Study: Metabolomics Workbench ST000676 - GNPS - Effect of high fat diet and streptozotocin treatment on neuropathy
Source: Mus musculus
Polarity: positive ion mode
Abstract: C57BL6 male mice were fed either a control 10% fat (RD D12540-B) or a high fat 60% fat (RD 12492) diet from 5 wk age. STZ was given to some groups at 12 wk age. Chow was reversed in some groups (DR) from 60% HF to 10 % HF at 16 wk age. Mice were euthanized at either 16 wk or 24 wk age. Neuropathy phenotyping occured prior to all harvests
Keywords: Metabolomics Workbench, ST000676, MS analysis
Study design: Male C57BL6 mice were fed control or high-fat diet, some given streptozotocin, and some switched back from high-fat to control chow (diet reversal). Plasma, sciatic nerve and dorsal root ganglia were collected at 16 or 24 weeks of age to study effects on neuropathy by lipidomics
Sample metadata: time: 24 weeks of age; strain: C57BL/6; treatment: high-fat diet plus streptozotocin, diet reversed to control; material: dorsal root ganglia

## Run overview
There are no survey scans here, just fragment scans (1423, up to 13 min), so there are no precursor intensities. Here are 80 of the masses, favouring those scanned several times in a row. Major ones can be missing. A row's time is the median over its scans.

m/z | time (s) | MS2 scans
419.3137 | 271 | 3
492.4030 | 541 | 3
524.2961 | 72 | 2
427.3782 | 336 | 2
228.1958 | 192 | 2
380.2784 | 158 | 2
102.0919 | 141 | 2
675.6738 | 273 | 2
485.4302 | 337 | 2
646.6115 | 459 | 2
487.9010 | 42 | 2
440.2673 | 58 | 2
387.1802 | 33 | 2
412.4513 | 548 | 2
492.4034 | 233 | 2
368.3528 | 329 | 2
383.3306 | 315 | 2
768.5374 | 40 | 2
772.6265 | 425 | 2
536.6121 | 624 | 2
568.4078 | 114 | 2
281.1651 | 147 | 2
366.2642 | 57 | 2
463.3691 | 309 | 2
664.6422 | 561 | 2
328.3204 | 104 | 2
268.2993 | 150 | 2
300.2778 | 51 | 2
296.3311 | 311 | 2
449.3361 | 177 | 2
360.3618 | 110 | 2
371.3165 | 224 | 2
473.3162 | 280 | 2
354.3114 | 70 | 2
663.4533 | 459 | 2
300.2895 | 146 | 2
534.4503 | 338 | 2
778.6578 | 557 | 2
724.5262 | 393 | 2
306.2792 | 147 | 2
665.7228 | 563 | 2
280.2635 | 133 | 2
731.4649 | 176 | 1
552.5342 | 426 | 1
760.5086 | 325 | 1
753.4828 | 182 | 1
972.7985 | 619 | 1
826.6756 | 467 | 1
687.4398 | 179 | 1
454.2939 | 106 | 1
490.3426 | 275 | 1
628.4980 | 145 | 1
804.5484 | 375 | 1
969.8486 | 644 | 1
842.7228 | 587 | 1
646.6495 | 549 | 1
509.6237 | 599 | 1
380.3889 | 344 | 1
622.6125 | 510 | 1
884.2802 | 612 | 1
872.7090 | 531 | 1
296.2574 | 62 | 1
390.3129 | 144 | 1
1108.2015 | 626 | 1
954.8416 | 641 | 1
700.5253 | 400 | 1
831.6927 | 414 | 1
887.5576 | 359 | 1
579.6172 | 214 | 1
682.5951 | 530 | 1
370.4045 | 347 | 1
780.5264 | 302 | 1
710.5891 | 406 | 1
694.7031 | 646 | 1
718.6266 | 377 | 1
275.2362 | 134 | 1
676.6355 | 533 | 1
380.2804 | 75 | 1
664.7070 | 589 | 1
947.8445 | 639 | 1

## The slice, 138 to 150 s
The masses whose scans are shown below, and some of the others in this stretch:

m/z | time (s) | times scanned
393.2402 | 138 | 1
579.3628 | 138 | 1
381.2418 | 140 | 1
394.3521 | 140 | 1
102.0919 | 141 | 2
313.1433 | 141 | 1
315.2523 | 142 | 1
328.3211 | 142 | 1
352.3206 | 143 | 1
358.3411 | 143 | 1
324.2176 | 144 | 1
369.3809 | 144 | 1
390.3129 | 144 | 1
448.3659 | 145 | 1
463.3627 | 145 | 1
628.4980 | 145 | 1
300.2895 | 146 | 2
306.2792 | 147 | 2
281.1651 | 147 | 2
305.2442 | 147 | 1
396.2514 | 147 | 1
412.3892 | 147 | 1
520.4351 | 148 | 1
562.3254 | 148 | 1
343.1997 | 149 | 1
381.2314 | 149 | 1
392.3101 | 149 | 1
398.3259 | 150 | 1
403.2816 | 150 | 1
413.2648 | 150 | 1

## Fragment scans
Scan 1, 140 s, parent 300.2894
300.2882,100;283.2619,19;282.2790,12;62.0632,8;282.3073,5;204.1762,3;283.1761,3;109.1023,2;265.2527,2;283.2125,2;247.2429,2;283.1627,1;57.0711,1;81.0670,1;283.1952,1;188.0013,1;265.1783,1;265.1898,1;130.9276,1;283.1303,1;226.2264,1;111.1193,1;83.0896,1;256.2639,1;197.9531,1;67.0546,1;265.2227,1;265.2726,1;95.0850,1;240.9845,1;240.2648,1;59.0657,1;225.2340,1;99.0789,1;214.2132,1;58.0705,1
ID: Precursor loses H2O to 282.2790, H2O + NH3 to 265.2527.

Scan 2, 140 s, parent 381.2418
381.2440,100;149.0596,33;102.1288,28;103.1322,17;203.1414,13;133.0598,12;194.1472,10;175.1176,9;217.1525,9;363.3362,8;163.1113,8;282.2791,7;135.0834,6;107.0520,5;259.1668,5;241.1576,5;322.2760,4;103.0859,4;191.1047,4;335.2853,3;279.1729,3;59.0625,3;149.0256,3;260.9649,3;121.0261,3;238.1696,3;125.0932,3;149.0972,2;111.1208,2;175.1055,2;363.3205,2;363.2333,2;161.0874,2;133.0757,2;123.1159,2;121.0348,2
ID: Ion formula probably C25H33O3+.

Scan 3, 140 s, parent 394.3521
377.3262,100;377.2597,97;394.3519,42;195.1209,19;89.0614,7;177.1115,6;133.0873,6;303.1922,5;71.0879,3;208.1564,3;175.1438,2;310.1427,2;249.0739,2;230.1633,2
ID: Ion formula C21H48NO5+; adduct and structure open. This scan alone may not settle the call.

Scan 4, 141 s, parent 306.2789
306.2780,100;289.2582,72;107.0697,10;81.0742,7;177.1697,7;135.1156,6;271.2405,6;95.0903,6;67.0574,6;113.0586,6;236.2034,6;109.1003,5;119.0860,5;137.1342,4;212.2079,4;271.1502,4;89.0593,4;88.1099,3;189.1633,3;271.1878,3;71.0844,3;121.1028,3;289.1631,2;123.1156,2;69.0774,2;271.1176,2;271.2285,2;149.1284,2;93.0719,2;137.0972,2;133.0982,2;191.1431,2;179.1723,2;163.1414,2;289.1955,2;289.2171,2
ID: Ion formula probably C20H36NO+.

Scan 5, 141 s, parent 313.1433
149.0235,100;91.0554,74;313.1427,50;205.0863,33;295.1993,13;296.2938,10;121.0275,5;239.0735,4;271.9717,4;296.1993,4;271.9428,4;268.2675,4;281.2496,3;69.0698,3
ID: Ion formula probably C19H21O4+. Another ion of the same compound would help confirm this.
Peaks:
- 91.0554 C7H7+
- 149.0235 C8H5O3+ loss of C11H16O
- 205.0863 C12H13O3+ loss of C7H8O
- 313.1427 C19H21O4+ precursor

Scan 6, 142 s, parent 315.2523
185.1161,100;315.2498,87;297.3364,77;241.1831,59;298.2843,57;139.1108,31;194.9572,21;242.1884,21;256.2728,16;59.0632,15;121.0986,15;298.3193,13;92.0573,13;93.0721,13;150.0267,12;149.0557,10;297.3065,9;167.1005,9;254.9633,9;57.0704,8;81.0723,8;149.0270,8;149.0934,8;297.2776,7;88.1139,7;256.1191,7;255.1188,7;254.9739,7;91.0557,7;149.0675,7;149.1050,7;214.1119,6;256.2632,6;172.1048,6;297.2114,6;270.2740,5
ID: Ion formula C18H35O4+; adduct and structure open. This scan alone may not settle the call.

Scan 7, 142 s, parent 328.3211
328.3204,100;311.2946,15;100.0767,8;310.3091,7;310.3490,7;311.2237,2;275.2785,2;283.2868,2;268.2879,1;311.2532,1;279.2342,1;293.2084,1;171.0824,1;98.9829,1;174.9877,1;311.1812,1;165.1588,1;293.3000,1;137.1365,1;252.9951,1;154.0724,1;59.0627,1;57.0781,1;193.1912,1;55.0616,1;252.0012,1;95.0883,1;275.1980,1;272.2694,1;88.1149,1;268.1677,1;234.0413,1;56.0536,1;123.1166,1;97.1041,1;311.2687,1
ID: Tentatively NAE 18:0, CCCCCCCCCCCCCCCCCC(=O)NCCO or a related isomer (C20H41NO2, [M+H]+).
Peaks:
- 100.0767 C5H10NO+
- 311.2946 C20H39O2+ loss of NH3
- 328.3204 C20H42NO2+ precursor
Possible structures for C20H41NO2 [M+H]+ (probability):
- 28% NAE 18:0, CCCCCCCCCCCCCCCCCC(=O)NCCO
- 72% not listed

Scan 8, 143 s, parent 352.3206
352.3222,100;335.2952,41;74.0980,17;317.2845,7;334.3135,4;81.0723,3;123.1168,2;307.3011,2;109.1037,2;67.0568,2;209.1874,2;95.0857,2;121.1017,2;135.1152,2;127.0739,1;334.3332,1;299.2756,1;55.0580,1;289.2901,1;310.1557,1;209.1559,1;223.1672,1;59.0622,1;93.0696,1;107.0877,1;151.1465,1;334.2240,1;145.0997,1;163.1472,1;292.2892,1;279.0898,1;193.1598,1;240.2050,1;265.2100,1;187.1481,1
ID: Ion formula C22H42NO2+; adduct and structure open. This scan alone may not settle the call.
Peaks:
- 95.0857 C7H11+
- 121.1017 C9H13+
- 123.1168 C9H15+
- 307.3011 C21H39O+ loss of CH3NO
- 317.2845 C22H37O+ loss of H2O + NH3
- 335.2952 C22H39O2+ loss of NH3
- 352.3222 C22H42NO2+ precursor

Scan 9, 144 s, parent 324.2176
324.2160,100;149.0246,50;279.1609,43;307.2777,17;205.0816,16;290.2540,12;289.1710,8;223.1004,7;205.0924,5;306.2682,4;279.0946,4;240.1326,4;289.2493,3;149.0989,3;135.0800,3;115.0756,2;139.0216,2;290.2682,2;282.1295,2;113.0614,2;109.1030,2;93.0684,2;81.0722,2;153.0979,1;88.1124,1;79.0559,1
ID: Ion formula C18H30NO4+; adduct and structure open. This scan alone may not settle the call.
Peaks:
- 115.0756 C6H11O2+
- 135.0800 C9H11O+ loss of C9H19NO3
- 149.0246 C8H5O3+
- 279.1609 C16H23O4+ loss of C2H7N
- 324.2160 C18H30NO4+ precursor

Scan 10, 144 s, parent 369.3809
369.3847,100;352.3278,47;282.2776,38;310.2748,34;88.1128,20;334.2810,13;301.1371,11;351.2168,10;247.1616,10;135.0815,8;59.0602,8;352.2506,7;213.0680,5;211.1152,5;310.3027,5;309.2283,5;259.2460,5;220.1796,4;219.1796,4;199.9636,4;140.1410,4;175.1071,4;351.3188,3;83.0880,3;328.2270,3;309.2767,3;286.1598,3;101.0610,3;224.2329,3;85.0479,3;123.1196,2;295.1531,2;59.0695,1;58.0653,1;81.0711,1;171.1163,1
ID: By mass alone: 135.0815 C9H11O+, 88.1128 C5H14N+, 59.0602 C2H7N2+.

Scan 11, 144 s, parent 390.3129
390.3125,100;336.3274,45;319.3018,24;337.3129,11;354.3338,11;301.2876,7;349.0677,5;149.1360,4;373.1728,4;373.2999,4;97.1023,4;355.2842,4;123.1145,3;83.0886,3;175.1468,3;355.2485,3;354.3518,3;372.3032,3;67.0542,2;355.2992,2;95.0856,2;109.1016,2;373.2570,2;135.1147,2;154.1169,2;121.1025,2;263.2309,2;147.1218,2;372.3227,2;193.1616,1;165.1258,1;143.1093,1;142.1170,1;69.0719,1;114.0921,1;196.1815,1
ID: By mass alone: 97.1023 C7H13+, 67.0542 C5H7+.

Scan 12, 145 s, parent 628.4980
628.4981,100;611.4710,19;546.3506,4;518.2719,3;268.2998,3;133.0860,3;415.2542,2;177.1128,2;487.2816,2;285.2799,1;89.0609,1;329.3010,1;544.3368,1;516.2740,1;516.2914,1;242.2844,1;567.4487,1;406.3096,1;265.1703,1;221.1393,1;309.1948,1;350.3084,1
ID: Tentatively CCCCCCCCCCCCCCOCCOCCOCCOCCOCCOCCOCCOCCOCCO or a related isomer (C32H66O10, [M+NH4]+). Class: Organooxygen compounds.
Peaks:
- 89.0609 C4H9O2+
- 133.0860 C6H13O3+
- 177.1128 C8H17O4+
- 242.2844 C16H36N+
- 268.2998 C18H38N+
- 285.2799 C18H37O2+
- 415.2542 C18H39O10+
- 567.4487 C30H63O9+ loss of C2H7NO
- 611.4710 C32H67O10+ loss of NH3
- 628.4981 C32H70NO10+ precursor

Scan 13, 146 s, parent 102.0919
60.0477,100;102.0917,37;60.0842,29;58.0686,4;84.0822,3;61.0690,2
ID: Ion formula probably C5H12NO+.

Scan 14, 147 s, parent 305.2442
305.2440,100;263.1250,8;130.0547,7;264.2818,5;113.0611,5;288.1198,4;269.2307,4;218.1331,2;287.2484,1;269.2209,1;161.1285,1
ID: Ion formula probably C18H34NaO2+. Another ion of the same compound would help confirm this.

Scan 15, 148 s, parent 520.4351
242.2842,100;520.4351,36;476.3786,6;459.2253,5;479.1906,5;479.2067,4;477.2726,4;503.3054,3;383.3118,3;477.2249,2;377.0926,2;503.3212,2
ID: Tentative formulas, best first: C32H58NO4+ 0.29.

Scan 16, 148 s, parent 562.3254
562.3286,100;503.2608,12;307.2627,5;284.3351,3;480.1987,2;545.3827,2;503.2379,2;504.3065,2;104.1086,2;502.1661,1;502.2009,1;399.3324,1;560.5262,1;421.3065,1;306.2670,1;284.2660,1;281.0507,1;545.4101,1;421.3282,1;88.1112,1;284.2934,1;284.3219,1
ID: Ion formula probably C26H54KNO7P+. Another ion of the same compound would help confirm this.

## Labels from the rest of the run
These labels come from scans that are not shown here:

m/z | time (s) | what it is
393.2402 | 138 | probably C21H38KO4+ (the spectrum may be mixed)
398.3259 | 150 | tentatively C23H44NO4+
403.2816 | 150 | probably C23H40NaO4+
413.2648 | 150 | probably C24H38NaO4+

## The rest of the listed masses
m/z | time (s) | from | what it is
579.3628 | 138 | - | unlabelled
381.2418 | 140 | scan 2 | tentatively C25H33O3+
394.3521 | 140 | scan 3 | probably C21H48NO5+, in a PEG-type series, so probably a contaminant
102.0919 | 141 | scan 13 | tentatively C5H12NO+
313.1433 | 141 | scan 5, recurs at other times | tentatively C19H21O4+ (perhaps background, or a peak's tail)
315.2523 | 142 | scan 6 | probably C18H35O4+
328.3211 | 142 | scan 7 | tentatively NAE 18:0 or an isomer, C20H41NO2 [M+H]+
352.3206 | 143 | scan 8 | probably C22H42NO2+
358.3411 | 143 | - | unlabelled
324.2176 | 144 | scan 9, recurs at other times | probably C18H30NO4+ (perhaps background, or a peak's tail)
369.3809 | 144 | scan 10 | unlabelled
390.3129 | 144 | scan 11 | unlabelled
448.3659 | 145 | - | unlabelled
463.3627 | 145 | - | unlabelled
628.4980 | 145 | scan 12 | tentatively CCCCCCCCCCCCCCOCCOCCOCCOCCOCCOCCOCCOCCOCCO or an isomer, C32H66O10 [M+NH4]+, usually a lab contaminant
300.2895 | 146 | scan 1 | unlabelled
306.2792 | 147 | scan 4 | tentatively C20H36NO+
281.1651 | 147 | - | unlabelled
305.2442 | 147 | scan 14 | tentatively C18H34NaO2+
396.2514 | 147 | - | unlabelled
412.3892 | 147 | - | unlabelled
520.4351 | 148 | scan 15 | unlabelled
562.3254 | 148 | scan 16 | tentatively C26H54KNO7P+
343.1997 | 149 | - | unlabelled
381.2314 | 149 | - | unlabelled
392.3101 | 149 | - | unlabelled